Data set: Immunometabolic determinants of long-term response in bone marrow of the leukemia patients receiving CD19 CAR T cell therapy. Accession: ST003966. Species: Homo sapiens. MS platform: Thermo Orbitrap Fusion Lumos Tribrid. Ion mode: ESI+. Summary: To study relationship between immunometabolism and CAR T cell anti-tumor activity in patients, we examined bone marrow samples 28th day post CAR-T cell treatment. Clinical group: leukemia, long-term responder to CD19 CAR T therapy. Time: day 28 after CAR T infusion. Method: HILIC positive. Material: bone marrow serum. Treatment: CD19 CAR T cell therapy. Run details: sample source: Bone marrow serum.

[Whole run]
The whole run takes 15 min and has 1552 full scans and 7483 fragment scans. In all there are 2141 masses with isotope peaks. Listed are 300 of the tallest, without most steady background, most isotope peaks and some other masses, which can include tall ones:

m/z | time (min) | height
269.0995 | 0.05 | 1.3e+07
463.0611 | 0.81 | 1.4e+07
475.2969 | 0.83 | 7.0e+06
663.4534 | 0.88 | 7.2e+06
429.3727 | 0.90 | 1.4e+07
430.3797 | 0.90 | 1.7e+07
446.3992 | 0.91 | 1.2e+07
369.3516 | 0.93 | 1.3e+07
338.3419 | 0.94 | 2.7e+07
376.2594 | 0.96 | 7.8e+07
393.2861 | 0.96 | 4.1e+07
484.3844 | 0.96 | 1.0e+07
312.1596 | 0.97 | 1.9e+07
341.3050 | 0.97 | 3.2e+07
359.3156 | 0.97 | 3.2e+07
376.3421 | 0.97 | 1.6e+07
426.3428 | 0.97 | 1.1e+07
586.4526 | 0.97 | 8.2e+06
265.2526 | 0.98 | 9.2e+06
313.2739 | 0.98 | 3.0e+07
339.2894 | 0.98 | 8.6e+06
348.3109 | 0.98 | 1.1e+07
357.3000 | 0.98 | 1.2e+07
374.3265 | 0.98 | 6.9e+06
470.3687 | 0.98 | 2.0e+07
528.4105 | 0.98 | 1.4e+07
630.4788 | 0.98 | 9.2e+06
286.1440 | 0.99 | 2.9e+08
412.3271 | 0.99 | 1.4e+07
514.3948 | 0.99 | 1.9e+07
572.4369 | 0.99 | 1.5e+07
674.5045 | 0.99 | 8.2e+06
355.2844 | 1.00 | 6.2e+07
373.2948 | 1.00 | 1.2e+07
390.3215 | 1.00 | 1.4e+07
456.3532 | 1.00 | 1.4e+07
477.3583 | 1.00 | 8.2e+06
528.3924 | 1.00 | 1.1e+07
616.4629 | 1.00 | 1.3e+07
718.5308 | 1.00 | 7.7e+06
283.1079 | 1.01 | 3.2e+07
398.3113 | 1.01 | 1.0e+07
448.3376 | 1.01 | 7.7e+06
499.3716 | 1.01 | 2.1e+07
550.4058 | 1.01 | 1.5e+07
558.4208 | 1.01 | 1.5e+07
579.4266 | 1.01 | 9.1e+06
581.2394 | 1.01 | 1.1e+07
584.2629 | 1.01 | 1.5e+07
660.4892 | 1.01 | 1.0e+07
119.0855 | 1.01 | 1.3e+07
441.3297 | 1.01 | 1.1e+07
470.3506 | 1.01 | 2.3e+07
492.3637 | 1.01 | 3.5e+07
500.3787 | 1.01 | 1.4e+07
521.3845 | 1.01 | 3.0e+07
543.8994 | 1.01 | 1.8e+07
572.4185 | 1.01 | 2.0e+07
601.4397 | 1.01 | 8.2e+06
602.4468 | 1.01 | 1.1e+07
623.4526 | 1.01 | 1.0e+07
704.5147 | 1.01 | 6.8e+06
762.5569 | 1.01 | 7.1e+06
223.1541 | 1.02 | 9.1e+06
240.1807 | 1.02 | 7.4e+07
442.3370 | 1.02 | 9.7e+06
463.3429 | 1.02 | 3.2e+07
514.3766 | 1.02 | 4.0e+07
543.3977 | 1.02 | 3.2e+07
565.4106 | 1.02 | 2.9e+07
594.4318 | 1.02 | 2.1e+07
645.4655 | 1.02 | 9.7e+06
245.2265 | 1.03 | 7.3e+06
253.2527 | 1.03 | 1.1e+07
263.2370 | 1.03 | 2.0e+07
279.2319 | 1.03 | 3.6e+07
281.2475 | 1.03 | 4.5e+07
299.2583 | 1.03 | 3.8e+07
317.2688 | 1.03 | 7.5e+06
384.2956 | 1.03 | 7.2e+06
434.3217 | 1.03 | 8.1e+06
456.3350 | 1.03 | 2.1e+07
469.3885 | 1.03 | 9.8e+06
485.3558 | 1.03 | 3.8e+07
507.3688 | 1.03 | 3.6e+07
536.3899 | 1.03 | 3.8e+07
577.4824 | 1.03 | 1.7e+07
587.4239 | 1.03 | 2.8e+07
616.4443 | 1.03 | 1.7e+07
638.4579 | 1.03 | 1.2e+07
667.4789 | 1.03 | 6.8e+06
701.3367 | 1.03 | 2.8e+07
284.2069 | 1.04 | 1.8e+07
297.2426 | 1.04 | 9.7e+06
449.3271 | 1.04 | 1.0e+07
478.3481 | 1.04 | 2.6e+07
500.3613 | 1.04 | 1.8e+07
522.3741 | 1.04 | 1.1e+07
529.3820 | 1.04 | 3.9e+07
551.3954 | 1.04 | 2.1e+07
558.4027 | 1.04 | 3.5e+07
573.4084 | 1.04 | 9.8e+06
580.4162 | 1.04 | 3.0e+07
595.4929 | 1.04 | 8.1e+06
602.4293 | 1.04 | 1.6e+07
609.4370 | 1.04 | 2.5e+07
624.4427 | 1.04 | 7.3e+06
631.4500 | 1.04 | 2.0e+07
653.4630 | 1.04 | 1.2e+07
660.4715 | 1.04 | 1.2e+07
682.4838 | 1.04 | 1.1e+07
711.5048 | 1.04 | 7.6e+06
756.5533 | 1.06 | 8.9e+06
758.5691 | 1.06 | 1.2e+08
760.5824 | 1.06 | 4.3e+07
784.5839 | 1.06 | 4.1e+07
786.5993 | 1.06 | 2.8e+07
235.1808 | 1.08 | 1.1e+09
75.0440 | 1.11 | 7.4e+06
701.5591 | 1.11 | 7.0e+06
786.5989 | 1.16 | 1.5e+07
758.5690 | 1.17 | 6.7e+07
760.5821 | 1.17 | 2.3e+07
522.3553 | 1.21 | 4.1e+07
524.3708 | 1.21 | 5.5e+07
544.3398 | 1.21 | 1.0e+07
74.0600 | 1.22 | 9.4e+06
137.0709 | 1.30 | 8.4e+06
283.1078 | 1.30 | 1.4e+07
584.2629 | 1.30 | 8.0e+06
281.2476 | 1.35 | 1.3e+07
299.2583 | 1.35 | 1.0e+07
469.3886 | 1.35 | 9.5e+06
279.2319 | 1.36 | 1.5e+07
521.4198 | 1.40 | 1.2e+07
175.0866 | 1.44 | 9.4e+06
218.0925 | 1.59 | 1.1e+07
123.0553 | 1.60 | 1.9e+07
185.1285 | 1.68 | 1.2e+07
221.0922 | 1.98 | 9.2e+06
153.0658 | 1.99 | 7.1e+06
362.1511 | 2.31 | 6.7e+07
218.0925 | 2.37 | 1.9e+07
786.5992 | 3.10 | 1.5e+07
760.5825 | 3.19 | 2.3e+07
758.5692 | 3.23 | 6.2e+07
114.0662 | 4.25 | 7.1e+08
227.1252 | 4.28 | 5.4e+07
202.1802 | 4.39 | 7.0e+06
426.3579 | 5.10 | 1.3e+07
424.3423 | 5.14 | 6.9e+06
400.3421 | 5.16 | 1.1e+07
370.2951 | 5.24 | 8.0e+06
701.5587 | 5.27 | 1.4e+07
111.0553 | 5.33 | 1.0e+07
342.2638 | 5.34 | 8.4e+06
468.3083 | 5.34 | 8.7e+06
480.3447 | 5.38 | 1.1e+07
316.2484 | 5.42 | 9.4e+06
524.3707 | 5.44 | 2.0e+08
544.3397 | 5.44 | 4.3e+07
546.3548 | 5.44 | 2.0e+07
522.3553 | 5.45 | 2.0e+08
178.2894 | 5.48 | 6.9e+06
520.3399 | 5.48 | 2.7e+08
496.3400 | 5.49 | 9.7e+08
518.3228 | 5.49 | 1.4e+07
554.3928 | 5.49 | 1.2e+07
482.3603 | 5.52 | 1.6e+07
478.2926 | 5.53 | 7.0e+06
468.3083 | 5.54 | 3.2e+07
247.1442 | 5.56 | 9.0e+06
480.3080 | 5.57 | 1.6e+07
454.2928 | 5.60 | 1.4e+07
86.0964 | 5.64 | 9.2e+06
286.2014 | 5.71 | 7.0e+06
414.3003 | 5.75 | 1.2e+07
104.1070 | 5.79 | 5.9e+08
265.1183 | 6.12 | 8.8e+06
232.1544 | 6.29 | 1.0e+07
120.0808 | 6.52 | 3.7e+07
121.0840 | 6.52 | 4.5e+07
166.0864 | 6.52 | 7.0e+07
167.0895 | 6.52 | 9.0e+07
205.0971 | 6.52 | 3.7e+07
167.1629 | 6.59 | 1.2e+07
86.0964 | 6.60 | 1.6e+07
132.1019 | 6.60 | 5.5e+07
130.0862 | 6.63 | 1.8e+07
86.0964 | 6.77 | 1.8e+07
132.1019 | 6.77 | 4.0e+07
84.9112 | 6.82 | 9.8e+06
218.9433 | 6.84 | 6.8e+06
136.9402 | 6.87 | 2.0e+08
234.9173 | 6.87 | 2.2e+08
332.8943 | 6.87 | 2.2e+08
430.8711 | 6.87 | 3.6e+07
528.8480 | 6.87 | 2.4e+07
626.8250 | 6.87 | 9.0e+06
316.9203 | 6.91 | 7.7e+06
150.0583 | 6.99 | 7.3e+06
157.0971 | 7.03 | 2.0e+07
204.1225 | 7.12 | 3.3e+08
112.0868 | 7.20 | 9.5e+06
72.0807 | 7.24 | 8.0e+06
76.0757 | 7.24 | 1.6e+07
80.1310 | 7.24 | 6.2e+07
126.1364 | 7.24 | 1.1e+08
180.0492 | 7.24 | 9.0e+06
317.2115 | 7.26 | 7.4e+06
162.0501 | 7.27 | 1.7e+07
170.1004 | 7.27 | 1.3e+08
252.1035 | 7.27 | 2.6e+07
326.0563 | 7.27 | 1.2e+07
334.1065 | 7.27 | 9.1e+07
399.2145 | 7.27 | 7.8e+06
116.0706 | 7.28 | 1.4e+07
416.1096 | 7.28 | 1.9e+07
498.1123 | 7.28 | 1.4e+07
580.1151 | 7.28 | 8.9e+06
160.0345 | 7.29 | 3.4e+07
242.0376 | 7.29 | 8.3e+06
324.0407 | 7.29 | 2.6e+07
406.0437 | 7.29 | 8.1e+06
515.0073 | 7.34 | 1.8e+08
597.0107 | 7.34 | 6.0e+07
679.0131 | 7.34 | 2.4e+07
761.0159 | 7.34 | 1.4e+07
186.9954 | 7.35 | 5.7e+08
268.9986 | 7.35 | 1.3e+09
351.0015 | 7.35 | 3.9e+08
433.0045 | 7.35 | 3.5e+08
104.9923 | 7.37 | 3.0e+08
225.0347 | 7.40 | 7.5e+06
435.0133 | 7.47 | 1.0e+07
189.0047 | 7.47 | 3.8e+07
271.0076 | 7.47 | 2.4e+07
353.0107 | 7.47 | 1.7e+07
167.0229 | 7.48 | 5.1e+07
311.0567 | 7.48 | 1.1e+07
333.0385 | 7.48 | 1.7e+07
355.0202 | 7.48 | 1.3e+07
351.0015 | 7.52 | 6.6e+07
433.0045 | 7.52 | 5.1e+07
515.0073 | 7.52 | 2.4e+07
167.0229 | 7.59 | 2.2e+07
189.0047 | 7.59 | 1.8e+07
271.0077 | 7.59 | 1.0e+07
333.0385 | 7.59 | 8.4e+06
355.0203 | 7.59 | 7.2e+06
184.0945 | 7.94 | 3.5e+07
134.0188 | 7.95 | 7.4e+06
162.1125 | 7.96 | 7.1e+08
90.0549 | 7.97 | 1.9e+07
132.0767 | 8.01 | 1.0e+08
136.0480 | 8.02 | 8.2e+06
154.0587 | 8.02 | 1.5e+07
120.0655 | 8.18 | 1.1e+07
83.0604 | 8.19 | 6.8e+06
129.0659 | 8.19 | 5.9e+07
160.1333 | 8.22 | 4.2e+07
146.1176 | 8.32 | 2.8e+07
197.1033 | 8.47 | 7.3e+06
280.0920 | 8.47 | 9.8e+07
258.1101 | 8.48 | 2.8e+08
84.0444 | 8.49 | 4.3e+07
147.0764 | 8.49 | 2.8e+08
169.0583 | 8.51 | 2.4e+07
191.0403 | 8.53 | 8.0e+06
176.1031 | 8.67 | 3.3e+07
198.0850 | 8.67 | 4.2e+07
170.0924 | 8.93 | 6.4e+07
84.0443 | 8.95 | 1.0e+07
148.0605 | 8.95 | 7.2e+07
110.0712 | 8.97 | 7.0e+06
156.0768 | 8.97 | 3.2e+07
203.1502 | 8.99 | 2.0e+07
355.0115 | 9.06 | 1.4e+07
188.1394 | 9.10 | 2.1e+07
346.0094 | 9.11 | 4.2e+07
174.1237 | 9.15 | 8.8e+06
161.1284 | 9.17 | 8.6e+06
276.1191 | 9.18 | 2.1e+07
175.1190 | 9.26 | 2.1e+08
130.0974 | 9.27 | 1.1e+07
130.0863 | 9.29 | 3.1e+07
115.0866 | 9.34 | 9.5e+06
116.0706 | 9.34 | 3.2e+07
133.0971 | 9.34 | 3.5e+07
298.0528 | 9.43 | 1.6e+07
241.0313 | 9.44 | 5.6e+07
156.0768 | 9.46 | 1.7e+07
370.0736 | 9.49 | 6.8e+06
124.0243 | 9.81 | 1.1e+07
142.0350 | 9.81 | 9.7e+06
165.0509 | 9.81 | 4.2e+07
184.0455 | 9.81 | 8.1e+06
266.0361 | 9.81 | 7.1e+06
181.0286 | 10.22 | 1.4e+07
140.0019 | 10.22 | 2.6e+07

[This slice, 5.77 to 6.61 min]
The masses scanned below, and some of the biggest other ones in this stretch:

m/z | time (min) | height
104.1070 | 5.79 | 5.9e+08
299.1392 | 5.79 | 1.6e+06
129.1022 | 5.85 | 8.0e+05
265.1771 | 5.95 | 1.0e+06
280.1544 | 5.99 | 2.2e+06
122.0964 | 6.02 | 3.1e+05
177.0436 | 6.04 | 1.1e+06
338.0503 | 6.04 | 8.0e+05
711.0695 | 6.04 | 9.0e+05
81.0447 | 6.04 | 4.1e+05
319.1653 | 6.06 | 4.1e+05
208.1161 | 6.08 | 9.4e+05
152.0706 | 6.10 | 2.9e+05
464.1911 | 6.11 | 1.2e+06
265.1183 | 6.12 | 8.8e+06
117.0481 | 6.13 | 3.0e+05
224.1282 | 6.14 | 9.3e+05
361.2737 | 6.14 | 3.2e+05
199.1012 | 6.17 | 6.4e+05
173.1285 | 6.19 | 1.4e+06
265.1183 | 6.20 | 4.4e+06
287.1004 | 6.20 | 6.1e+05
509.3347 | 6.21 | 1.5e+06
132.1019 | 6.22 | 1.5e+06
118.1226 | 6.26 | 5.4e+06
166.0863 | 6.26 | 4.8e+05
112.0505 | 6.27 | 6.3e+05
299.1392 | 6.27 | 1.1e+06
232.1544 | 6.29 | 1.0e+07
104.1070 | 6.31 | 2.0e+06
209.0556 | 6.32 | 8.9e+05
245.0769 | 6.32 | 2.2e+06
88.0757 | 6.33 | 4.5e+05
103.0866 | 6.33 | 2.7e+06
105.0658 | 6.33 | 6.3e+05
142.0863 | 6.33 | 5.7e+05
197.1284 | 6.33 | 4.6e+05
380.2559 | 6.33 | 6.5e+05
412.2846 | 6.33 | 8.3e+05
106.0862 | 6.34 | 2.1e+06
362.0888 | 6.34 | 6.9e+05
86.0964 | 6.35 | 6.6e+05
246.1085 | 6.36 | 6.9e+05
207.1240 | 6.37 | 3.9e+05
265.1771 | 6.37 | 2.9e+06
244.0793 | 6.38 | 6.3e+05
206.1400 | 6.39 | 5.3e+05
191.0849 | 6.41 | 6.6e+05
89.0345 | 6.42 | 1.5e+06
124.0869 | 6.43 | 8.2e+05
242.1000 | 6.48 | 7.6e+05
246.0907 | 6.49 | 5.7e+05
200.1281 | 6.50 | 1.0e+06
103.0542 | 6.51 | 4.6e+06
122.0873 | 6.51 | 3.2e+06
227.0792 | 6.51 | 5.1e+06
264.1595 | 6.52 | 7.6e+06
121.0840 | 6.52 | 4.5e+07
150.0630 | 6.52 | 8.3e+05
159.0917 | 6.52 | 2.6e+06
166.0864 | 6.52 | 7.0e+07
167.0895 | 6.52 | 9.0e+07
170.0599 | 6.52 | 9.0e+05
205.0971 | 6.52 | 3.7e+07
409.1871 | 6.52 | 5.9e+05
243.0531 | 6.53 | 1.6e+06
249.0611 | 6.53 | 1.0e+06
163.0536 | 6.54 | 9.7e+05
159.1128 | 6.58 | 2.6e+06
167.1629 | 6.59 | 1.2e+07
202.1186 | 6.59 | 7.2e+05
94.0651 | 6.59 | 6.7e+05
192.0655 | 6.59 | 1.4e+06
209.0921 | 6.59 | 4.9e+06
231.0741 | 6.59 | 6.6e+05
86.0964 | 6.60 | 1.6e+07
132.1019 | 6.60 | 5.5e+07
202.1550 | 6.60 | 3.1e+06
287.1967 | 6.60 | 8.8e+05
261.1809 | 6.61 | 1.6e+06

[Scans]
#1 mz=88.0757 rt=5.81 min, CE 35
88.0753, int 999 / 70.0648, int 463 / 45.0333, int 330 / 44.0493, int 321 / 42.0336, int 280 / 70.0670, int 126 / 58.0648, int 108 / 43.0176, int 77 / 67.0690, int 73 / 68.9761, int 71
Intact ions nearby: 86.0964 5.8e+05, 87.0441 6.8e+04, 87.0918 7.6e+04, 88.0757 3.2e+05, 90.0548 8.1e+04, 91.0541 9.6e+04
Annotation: Composition C4H10NO+; not identified further. Estimated probability 1.00.
Assigned peaks:
42.0336: C2H4N+
43.0176: C2H3O+
44.0493: C2H6N+
45.0333: C2H5O+
58.0648: C3H8N+
70.0648: C4H8N+
88.0753: C4H10NO+ (precursor)

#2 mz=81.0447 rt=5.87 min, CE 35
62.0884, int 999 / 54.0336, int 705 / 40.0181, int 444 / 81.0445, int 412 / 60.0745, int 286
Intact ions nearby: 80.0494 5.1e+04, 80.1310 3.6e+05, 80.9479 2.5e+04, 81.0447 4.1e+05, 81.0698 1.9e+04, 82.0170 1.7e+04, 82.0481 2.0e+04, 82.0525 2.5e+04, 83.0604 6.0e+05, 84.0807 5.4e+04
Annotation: Ion formula probably C4H5N2+. Possibly formed in the source.

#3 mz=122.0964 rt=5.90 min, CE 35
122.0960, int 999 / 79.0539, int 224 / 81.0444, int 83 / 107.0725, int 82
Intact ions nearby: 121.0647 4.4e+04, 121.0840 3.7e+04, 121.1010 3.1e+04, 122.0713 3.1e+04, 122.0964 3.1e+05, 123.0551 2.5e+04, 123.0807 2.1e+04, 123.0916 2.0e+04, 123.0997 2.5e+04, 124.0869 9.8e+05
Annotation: Likely formula C8H11N ([M+H]+, ion C8H12N+). Estimated probability 0.77.
Assigned peaks:
79.0539: C6H7+
107.0725: C7H9N+•
122.0960: C8H12N+ (precursor)
Structure candidates for C8H11N [M+H]+, most likely first:
2,5-Xylidine, Cc1ccc(C)c(N)c1 (31%)
2,4-Dimethylaniline, Cc1ccc(N)c(C)c1 (13%)
2,3-Xylidine, Cc1cccc(N)c1C (11%)
2,4,6-Trimethylpyridine, Cc1cc(C)nc(C)c1 (8%)
none of these (37%)

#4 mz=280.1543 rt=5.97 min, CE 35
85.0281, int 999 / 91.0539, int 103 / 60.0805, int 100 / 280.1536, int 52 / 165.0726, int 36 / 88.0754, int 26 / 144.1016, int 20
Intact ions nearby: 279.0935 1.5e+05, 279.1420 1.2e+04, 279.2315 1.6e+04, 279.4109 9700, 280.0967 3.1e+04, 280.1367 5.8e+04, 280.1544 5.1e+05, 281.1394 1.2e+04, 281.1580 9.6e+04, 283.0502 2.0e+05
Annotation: Composition C15H22NO4+; not identified further. Estimated probability 1.00. Likely class: Fatty Acyls.
Assigned peaks:
60.0805: C3H10N+
85.0281: C4H5O2+
91.0539: C7H7+
280.1536: C15H22NO4+ (precursor)

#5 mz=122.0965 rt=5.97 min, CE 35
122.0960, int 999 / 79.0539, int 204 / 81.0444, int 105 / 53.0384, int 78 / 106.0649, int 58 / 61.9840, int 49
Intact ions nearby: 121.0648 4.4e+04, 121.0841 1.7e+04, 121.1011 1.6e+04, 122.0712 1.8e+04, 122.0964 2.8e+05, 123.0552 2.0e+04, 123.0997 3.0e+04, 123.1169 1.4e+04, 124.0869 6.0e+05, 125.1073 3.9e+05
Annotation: Likely formula C8H11N ([M+H]+, ion C8H12N+). Estimated probability 0.77. Likely class: Pyridines and derivatives.
Assigned peaks:
53.0384: C4H5+
79.0539: C6H7+
106.0649: C7H8N+
122.0960: C8H12N+ (precursor)
Structure candidates for C8H11N [M+H]+, most likely first:
2,4,6-Trimethylpyridine, Cc1cc(C)nc(C)c1 (35%)
6-methylcyclohepta-2,4-dien-1-imine, CC1C=CC=CC(=N)C1 (5%)
2,5-Xylidine, Cc1ccc(C)c(N)c1 (5%)
none of these (55%)

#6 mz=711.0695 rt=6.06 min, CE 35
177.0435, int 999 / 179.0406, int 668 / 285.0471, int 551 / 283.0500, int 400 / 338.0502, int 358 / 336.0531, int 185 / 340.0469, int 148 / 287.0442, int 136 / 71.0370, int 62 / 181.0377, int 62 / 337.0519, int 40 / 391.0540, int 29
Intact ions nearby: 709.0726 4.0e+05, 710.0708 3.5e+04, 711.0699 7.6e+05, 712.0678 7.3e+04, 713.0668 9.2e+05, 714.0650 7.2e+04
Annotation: No confident formula. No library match.

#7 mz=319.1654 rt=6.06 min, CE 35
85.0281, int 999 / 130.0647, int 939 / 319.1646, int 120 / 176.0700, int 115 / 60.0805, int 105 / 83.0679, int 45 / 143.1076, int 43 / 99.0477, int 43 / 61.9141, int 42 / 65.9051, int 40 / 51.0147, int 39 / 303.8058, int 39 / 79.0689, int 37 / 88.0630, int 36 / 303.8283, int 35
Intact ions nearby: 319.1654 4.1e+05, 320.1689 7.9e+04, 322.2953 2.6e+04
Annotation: Composition C17H23N2O4+; not identified further. Estimated probability 0.99.
Assigned peaks:
60.0805: C3H10N+
85.0281: C4H5O2+
130.0647: C9H8N+
176.0700: C10H10NO2+
319.1646: C17H23N2O4+ (precursor)

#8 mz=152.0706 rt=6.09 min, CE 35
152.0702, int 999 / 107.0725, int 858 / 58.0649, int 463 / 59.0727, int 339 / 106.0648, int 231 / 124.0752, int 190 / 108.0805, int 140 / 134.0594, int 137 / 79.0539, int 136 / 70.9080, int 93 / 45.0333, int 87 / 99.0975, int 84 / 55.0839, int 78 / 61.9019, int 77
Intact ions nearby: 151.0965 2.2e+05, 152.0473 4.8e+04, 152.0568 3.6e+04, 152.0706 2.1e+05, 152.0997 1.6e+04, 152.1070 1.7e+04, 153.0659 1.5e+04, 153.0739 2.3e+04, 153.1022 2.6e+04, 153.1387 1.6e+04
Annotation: Likely formula C8H9NO2 ([M+H]+, ion C8H10NO2+). Estimated probability 0.96.
Assigned peaks:
45.0333: C2H5O+
79.0539: C6H7+
106.0648: C7H8N+
107.0725: C7H9N+•
108.0805: C7H10N+
124.0752: C7H10NO+
134.0594: C8H8NO+
152.0702: C8H10NO2+ (precursor)

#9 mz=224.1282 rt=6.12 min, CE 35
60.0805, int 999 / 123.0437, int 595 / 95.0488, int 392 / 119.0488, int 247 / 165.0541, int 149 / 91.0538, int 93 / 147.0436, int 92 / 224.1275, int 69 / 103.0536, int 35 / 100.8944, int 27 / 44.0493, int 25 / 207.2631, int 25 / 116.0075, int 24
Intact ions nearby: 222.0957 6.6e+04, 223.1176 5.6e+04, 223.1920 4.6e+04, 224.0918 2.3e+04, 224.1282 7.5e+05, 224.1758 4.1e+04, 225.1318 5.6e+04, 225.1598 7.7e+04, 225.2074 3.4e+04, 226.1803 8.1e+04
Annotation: Composition C12H18NO3+; not identified further. Estimated probability 1.00. Likely class: Carboxylic acids and derivatives.
Assigned peaks:
60.0805: C3H10N+
91.0538: C7H7+
95.0488: C6H7O+
119.0488: C8H7O+
123.0437: C7H7O2+
147.0436: C9H7O2+
165.0541: C9H9O3+
224.1275: C12H18NO3+ (precursor)

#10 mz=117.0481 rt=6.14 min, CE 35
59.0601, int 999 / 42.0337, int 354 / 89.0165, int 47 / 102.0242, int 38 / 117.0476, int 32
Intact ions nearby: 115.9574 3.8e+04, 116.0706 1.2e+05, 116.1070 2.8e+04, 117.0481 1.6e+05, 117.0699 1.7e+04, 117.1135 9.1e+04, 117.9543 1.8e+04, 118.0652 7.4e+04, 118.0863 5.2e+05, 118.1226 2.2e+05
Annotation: Composition C4H9N2S+; not identified further. Estimated probability 0.95.
Assigned peaks:
42.0337: C2H4N+
59.0601: C2H7N2+
89.0165: C2H5N2S+
117.0476: C4H9N2S+ (precursor)

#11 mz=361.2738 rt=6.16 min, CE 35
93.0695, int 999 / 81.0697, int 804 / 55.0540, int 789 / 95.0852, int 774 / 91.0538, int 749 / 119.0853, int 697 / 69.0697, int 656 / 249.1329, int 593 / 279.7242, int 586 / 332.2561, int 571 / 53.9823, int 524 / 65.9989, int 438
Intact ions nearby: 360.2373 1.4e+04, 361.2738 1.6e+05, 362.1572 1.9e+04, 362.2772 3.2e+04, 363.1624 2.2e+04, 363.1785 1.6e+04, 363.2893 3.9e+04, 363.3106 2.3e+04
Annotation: Composition C23H37O3+; not identified further. Estimated probability 0.98.
Assigned peaks:
55.0540: C4H7+
69.0697: C5H9+
81.0697: C6H9+
91.0538: C7H7+
93.0695: C7H9+
95.0852: C7H11+
119.0853: C9H11+

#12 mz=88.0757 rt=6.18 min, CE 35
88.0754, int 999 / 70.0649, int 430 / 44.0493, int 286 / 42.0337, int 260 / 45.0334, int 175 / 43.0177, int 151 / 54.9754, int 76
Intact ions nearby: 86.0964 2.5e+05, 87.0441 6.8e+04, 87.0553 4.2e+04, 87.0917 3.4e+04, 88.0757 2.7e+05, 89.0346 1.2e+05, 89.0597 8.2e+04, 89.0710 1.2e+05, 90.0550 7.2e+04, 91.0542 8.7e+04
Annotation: Composition C4H10NO+; not identified further. Estimated probability 1.00.
Assigned peaks:
42.0337: C2H4N+
43.0177: C2H3O+
44.0493: C2H6N+
45.0334: C2H5O+
70.0649: C4H8N+
88.0754: C4H10NO+ (precursor)

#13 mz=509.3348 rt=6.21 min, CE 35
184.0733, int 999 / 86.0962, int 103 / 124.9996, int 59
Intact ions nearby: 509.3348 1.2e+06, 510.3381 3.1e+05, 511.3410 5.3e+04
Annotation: Composition C24H50N2O7P+; not identified further. Estimated probability 0.95.
Assigned peaks:
86.0962: C5H12N+
124.9996: C2H6O4P+
184.0733: C5H15NO4P+
Structure candidates for C24H49N2O7P [M+H]+, most likely first:
CCCCCCCCCCCCCCCC(=O)NC(COP(=O)([O-])OCC[N+](C)(C)C)C(=O)O (14%)
none of these (86%)

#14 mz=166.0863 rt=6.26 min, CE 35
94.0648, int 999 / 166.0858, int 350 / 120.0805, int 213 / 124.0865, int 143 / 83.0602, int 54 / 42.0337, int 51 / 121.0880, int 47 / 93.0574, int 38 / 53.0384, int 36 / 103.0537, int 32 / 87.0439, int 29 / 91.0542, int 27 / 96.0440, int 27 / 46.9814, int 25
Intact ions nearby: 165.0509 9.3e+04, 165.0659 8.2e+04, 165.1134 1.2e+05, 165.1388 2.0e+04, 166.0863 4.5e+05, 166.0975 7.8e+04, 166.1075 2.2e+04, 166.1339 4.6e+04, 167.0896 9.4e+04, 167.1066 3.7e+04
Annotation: Composition C9H12NO2+; not identified further. Estimated probability 1.00.
Assigned peaks:
42.0337: C2H4N+
94.0648: C6H8N+
120.0805: C8H10N+
166.0858: C9H12NO2+ (precursor)
Structure candidates for C9H12NO2 [M]+, most likely first:
Cc1cc[n+](C(C)C(=O)O)cc1 (in silico) (5%)
Cc1cccc[n+]1C(C)C(=O)O (in silico) (4%)
3-(4-methylpyridin-1-ium-1-yl)propanoic acid, Cc1cc[n+](CCC(=O)O)cc1 (4%)
2-(3-methylpyridin-1-ium-1-yl)propanoic acid, Cc1ccc[n+](C(C)C(=O)O)c1 (4%)
none of these (83%)

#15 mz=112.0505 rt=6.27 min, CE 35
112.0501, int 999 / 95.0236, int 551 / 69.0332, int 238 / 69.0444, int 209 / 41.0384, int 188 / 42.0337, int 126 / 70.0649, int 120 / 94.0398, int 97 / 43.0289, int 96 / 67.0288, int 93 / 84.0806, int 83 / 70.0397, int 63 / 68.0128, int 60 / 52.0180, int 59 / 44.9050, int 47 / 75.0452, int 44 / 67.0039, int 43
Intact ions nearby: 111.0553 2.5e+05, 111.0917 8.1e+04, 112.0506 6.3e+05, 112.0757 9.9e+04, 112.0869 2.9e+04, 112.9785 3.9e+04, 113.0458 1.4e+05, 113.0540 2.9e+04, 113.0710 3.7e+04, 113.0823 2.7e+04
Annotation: Tentative: Cytosine (C4H5N3O, [M+H]+), Nc1ccnc(=O)[nH]1, or a close isomer.
Assigned peaks:
42.0337: C2H4N+
52.0180: C3H2N+
67.0288: C3H3N2+
68.0128: C3H2NO+
69.0444: C3H5N2+
94.0398: C4H4N3+
95.0236: C4H3N2O+
112.0501: C4H6N3O+ (precursor)

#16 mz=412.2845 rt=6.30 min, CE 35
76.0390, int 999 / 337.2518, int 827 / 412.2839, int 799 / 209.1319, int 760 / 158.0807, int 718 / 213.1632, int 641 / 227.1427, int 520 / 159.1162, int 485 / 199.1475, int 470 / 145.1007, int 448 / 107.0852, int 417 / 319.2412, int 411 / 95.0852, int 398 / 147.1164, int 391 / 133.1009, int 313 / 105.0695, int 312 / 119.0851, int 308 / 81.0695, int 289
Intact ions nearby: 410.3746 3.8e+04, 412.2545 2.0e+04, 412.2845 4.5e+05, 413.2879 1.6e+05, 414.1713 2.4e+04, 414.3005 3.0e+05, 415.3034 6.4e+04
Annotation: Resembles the [M+H-2H2O]+ spectrum of Glycoursodeoxycholic acid (CC(CCC(=O)NCC(=O)O)C1CCC2C3C(O)CC4CC(O)CCC4(C)C3CCC12C, m/z 414.3003); the precursor differs by -H2. That gives C26H38NO3+. The formula is firmer than the structure.
Assigned peaks:
76.0390: C2H6NO2+
81.0695: C6H9+
95.0852: C7H11+
105.0695: C8H9+
107.0852: C8H11+
119.0851: C9H11+
133.1009: C10H13+
145.1007: C11H13+
147.1164: C11H15+
158.0807: C7H12NO3+
159.1162: C12H15+
199.1475: C15H19+
209.1319: C16H17+
213.1632: C16H21+
227.1427: C16H19O+
319.2412: C24H31+
337.2518: C24H33O+
412.2839: C26H38NO3+ (precursor)

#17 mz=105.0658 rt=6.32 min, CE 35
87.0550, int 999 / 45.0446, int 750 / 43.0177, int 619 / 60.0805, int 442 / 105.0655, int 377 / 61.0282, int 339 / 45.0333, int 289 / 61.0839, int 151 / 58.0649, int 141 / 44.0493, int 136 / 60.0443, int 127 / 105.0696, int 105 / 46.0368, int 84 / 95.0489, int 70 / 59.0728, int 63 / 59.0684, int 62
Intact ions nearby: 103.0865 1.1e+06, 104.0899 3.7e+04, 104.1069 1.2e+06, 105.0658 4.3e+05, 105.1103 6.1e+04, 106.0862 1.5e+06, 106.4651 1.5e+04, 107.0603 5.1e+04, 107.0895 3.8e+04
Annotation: Likely formula C3H8N2O2 ([M+H]+, ion C3H9N2O2+). Estimated probability 0.91.
Assigned peaks:
43.0177: C2H3O+
44.0493: C2H6N+
45.0333: C2H5O+
60.0443: C2H6NO+
61.0282: C2H5O2+
87.0550: C3H7N2O+
105.0655: C3H9N2O2+ (precursor)
Structure candidates for C3H8N2O2 [M+H]+, most likely first:
3-hydrazinylpropanoic acid, NNCCC(=O)O (7%)
CN=NC(C)(O)O (in silico) (7%)
none of these (86%)

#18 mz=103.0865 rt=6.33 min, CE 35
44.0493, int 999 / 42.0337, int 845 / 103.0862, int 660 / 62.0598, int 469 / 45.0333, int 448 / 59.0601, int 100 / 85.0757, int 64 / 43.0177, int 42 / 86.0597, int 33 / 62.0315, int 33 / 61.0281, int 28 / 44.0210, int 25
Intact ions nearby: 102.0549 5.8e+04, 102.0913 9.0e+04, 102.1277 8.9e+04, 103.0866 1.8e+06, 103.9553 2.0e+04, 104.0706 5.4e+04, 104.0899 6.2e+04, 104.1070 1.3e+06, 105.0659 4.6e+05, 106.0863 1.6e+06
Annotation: Composition C4H11N2O+; not identified further. Estimated probability 1.00. Likely class: Organonitrogen compounds.
Assigned peaks:
42.0337: C2H4N+
43.0177: C2H3O+
44.0493: C2H6N+
45.0333: C2H5O+
59.0601: C2H7N2+
62.0598: C2H8NO+
85.0757: C4H9N2+
103.0862: C4H11N2O+ (precursor)

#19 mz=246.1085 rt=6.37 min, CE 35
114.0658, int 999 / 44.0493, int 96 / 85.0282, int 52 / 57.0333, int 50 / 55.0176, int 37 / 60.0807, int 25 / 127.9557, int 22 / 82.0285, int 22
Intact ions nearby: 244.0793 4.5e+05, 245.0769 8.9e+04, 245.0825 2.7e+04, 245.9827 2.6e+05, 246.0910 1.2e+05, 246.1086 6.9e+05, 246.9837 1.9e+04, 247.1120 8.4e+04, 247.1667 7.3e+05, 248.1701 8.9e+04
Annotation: Likely formula C9H15N3O5 ([M+H]+, ion C9H16N3O5+). Estimated probability 0.86.
Assigned peaks:
44.0493: C2H6N+
57.0333: C3H5O+
85.0282: C4H5O2+
114.0658: C4H8N3O+

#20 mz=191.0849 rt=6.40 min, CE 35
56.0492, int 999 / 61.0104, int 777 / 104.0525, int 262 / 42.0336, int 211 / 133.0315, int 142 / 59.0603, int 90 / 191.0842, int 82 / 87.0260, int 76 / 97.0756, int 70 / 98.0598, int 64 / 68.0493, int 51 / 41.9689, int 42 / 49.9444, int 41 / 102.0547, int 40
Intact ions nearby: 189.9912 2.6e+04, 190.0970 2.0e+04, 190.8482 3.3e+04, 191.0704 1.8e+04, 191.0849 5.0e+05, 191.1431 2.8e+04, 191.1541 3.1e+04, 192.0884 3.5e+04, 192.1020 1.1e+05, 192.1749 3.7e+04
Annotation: Likely formula C7H14N2O2S ([M+H]+, ion C7H15N2O2S+). Estimated probability 1.00. Likely class: Carboxylic acids and derivatives.
Assigned peaks:
42.0336: C2H4N+
56.0492: C3H6N+
59.0603: C2H7N2+
61.0104: C2H5S+
68.0493: C4H6N+
87.0260: C4H7S+
97.0756: C5H9N2+
98.0598: C5H8NO+
104.0525: C4H10NS+
133.0315: C5H9O2S+
191.0842: C7H15N2O2S+ (precursor)
Structure candidates for C7H14N2O2S [M+H]+, most likely first:
2-(1-aminoethylideneamino)-4-methylsulfanylbutanoic acid, CSCCC(N=C(C)N)C(=O)O (38%)
none of these (62%)

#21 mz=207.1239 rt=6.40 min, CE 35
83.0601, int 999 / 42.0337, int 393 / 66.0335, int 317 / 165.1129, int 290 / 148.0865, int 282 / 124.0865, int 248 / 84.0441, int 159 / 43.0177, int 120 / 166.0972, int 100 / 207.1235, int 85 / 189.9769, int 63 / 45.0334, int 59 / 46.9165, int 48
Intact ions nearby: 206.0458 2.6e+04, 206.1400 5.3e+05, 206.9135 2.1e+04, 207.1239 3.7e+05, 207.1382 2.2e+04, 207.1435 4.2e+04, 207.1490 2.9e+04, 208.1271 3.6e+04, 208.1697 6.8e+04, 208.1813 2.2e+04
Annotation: Composition C10H15N4O+; not identified further. Estimated probability 0.93.
Assigned peaks:
42.0337: C2H4N+
43.0177: C2H3O+
45.0334: C2H5O+
66.0335: C4H4N+
83.0601: C4H7N2+
84.0441: C4H6NO+
124.0865: C6H10N3+
148.0865: C8H10N3+
165.1129: C8H13N4+
166.0972: C8H12N3O+
207.1235: C10H15N4O+ (precursor)

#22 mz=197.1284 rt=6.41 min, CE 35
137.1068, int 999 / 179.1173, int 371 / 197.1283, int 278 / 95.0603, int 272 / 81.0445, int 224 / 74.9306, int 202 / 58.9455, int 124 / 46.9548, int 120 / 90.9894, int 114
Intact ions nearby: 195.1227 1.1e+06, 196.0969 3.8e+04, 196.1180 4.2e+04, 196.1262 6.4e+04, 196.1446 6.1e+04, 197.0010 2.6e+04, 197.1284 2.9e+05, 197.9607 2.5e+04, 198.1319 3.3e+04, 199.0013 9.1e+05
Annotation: Composition C10H17N2O2+; not identified further. Estimated probability 1.00.
Assigned peaks:
81.0445: C4H5N2+
95.0603: C5H7N2+
137.1068: C8H13N2+
179.1173: C10H15N2O+
197.1283: C10H17N2O2+ (precursor)

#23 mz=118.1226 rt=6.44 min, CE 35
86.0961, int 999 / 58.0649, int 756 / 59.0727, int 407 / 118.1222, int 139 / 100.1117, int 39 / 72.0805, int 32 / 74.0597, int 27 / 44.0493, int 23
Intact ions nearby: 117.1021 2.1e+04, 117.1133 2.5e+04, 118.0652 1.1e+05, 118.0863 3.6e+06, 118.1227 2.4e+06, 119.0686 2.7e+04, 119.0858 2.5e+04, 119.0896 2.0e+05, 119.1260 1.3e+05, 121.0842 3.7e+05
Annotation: Composition C6H16NO+; not identified further. Estimated probability 1.00.
Assigned peaks:
58.0649: C3H8N+
86.0961: C5H12N+
118.1222: C6H16NO+ (precursor)
Structure candidates for C6H15NO [M+H]+, most likely first:
N,N-diethylethanamine oxide, CC[N+]([O-])(CC)CC (11%)
none of these (89%)

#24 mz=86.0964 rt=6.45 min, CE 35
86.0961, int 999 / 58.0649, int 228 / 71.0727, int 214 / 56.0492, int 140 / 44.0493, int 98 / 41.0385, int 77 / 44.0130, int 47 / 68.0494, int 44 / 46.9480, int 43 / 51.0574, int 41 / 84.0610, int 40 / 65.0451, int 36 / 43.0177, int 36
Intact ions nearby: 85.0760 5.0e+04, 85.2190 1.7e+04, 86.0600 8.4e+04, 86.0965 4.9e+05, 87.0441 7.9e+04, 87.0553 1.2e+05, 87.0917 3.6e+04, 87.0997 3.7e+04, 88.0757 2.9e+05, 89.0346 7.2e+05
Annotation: Likely formula C5H11N ([M+H]+, ion C5H12N+). Estimated probability 0.90.
Assigned peaks:
41.0385: C3H5+
44.0493: C2H6N+
56.0492: C3H6N+
58.0649: C3H8N+
86.0961: C5H12N+ (precursor)

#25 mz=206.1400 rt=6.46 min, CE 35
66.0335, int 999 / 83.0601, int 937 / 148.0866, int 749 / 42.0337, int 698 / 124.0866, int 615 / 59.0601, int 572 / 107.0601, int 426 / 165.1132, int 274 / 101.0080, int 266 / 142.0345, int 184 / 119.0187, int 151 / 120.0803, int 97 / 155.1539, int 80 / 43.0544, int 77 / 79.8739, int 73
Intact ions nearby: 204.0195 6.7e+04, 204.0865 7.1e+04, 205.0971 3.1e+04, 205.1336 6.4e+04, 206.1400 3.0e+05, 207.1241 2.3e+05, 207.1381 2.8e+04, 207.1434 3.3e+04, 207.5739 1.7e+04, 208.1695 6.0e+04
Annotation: Composition C10H16N5+; not identified further. Estimated probability 0.94.
Assigned peaks:
42.0337: C2H4N+
43.0544: C3H7+
59.0601: C2H7N2+
66.0335: C4H4N+
83.0601: C4H7N2+
107.0601: C6H7N2+
120.0803: C8H10N+
124.0866: C6H10N3+
148.0866: C8H10N3+
165.1132: C8H13N4+

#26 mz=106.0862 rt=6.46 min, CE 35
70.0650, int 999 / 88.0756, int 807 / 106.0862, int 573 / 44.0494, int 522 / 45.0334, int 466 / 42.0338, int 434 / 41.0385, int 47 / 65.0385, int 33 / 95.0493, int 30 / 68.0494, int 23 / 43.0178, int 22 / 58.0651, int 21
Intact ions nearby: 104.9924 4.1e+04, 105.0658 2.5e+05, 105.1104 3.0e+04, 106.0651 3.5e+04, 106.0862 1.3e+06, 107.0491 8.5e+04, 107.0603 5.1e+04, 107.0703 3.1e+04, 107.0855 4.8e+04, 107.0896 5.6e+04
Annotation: [M+H]+ of Diethanolamine (C4H11NO2); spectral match. C(O)CNCCO A positional isomer or stereoisomer could give the same spectrum.
Assigned peaks:
41.0385: C3H5+
42.0338: C2H4N+
44.0494: C2H6N+
45.0334: C2H5O+
70.0650: C4H8N+
88.0756: C4H10NO+
106.0862: C4H12NO2+ (precursor)

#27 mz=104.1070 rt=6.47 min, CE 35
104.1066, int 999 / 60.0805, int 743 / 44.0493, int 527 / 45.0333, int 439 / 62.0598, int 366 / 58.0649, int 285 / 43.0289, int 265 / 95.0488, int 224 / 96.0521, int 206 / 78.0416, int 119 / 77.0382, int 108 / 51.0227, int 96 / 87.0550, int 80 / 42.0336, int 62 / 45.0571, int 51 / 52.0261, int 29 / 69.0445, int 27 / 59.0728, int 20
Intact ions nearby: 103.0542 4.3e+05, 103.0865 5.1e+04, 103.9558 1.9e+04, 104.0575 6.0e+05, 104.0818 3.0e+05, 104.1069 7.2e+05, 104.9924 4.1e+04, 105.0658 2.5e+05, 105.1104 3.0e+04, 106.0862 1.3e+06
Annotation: C5H14NO, [M]+: Choline or an isomer (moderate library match). C[N+](C)(C)CCO.
Assigned peaks:
42.0336: C2H4N+
44.0493: C2H6N+
45.0333: C2H5O+
58.0649: C3H8N+
60.0805: C3H10N+
104.1066: C5H14NO+ (precursor)

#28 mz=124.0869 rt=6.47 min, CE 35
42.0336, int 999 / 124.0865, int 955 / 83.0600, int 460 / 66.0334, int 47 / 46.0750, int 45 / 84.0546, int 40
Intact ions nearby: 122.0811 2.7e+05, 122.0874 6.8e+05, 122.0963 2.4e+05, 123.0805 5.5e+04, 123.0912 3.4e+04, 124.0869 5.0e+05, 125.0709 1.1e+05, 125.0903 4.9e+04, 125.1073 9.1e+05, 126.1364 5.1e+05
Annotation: Composition C6H10N3+; not identified further. Estimated probability 0.98.
Assigned peaks:
42.0336: C2H4N+
66.0334: C4H4N+
83.0600: C4H7N2+
124.0865: C6H10N3+ (precursor)

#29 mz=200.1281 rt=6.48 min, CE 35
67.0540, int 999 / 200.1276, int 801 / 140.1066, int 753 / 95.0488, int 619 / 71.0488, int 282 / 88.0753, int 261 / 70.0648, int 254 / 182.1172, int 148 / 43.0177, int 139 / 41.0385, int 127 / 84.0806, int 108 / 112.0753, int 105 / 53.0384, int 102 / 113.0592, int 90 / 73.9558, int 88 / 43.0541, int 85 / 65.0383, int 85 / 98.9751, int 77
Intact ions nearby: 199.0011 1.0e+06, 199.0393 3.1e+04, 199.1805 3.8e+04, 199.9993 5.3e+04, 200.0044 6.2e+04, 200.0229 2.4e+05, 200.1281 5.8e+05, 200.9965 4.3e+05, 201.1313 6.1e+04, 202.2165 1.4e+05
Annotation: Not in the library, but it fragments like 1-(morpholin-4-yl)cyclobutane-1-carboxylic acid (O=C(O)C1(N2CCOCC2)CCC1) offset by +14.0157 = +CH2. So [M+H]+ of C10H17NO3. Treat the relationship as a lead only.
Assigned peaks:
41.0385: C3H5+
43.0177: C2H3O+
43.0541: C3H7+
53.0384: C4H5+
67.0540: C5H7+
70.0648: C4H8N+
71.0488: C4H7O+
84.0806: C5H10N+
88.0753: C4H10NO+
95.0488: C6H7O+
112.0753: C6H10NO+
113.0592: C6H9O2+
140.1066: C8H14NO+
182.1172: C10H16NO2+
200.1276: C10H18NO3+ (precursor)

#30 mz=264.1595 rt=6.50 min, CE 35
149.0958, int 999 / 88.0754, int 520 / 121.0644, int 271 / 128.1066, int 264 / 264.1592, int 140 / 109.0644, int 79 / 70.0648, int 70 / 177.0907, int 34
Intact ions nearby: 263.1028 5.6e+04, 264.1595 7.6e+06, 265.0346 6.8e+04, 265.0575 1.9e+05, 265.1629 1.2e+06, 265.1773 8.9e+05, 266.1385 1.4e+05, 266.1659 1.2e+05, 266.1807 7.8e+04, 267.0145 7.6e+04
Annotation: Composition C15H22NO3+; not identified further. Estimated probability 1.00. Likely class: Organooxygen compounds.
Assigned peaks:
70.0648: C4H8N+
88.0754: C4H10NO+
109.0644: C7H9O+
121.0644: C8H9O+
128.1066: C7H14NO+
149.0958: C10H13O+
264.1592: C15H22NO3+ (precursor)

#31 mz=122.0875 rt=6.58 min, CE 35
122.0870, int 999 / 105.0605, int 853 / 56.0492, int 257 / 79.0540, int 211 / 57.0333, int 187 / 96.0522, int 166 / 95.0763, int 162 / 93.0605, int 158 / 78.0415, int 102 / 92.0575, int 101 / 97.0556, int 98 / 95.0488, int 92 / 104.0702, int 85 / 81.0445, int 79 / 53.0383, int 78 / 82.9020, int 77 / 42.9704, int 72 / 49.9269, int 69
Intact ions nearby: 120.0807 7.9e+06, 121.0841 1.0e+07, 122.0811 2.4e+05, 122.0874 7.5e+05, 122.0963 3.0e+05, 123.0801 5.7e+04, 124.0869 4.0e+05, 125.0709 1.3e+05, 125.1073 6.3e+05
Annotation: Precursor loses NH3 to 105.0605, HCN to 95.0763. No confident formula. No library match.

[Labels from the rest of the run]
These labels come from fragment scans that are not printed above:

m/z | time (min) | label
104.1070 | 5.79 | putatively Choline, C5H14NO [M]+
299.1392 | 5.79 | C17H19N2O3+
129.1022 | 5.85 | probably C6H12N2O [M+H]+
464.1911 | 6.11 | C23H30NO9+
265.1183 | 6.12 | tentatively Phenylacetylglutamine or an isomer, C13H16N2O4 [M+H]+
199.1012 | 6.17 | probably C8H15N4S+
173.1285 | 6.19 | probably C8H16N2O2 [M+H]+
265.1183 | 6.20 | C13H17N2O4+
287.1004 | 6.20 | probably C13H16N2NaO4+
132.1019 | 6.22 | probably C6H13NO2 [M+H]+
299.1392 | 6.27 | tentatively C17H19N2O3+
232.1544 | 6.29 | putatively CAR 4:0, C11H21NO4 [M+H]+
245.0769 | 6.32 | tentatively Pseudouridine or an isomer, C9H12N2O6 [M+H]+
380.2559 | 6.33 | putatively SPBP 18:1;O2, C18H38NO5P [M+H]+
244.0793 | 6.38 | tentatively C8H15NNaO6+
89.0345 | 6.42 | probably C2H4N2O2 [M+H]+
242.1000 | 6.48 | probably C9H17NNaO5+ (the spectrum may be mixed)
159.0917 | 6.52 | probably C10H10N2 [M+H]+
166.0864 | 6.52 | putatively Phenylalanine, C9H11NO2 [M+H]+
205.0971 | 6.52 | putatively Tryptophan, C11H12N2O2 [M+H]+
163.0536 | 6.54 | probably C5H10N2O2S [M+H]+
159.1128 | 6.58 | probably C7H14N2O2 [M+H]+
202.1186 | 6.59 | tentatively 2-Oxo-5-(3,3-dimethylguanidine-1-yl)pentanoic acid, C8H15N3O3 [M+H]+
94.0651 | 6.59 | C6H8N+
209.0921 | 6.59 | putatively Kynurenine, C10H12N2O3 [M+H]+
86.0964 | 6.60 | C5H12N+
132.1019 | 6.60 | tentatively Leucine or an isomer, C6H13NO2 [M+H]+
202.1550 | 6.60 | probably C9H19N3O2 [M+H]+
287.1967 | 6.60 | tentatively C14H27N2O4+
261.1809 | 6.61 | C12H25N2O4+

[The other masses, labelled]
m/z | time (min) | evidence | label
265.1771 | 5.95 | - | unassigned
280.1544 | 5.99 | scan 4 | C15H22NO4+
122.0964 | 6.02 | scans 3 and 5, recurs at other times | probably C8H11N [M+H]+ (perhaps background, or a peak's tail)
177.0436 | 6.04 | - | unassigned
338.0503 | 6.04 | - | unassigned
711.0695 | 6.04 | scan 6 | unassigned
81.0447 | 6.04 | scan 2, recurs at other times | tentatively C4H5N2+ (perhaps background, or a peak's tail)
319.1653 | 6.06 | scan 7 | C17H23N2O4+
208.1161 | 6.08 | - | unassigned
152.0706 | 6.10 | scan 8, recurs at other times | probably C8H9NO2 [M+H]+ (perhaps background, or a peak's tail)
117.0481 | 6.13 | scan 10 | C4H9N2S+
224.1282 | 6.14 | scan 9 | C12H18NO3+
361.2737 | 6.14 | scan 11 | C23H37O3+
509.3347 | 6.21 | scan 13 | C24H50N2O7P+
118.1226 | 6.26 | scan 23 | C6H16NO+
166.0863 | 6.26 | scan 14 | C9H12NO2+
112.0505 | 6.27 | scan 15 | tentatively Cytosine or an isomer, C4H5N3O [M+H]+
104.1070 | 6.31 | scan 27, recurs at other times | tentatively Choline or an isomer, C5H14NO [M]+ (perhaps background, or a peak's tail)
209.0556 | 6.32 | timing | probably [M+H-2H2O]+ of the molecule that gives 245.0769 (tentatively Pseudouridine or an isomer)
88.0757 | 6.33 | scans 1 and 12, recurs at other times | C4H10NO+ (perhaps background, or a peak's tail)
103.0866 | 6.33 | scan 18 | C4H11N2O+
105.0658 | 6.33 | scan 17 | probably C3H8N2O2 [M+H]+
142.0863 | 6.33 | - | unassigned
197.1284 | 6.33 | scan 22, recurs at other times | C10H17N2O2+ (perhaps background, or a peak's tail)
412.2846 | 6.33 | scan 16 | C26H38NO3+
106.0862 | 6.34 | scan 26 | putatively Diethanolamine, C4H11NO2 [M+H]+, usually a lab contaminant
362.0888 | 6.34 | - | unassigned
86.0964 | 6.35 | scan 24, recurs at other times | probably C5H11N [M+H]+ (perhaps background, or a peak's tail)
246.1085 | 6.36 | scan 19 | probably C9H15N3O5 [M+H]+
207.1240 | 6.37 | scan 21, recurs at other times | C10H15N4O+ (perhaps background, or a peak's tail)
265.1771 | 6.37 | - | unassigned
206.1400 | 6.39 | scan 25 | C10H16N5+
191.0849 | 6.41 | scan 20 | probably C7H14N2O2S [M+H]+
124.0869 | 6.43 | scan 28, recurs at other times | C6H10N3+ (perhaps background, or a peak's tail)
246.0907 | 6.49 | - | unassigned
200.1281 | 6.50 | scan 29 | probably C10H17NO3 [M+H]+
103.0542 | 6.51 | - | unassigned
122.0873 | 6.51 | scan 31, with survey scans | probably an isotope peak of 121.0840
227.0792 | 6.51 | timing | probably [M+Na]+ of the molecule that gives 205.0971 (putatively Tryptophan)
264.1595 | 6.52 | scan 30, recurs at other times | C15H22NO3+ (perhaps background, or a peak's tail)
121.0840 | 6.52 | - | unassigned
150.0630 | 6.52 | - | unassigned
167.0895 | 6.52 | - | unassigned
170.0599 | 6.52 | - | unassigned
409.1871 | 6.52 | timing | probably [2M+H]+ of the molecule that gives 205.0971 (putatively Tryptophan)
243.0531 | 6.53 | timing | probably [M+K]+ of the molecule that gives 205.0971 (putatively Tryptophan)
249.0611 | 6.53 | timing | probably [M+2Na-H]+ of the molecule that gives 205.0971 (putatively Tryptophan)
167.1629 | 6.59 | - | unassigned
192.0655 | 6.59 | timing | probably [M+H-NH3]+ of the molecule that gives 209.0921 (putatively Kynurenine)
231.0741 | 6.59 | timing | probably [M+Na]+ of the molecule that gives 209.0921 (putatively Kynurenine)

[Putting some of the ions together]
- At 6.32 min, 2 masses probably come from one molecule, tentatively Pseudouridine or an isomer (C9H12N2O6): 245.0769 [M+H]+ and 209.0556 [M+H-2H2O]+.
- At 6.52 min, 5 masses probably come from one molecule, putatively Tryptophan (C11H12N2O2): 205.0971 [M+H]+, 227.0792 [M+Na]+, 243.0531 [M+K]+, 249.0611 [M+2Na-H]+ and 409.1871 [2M+H]+.
- At 6.59 min, 3 masses probably come from one molecule, putatively Kynurenine (C10H12N2O3): 209.0921 [M+H]+, 231.0741 [M+Na]+ and 192.0655 [M+H-NH3]+.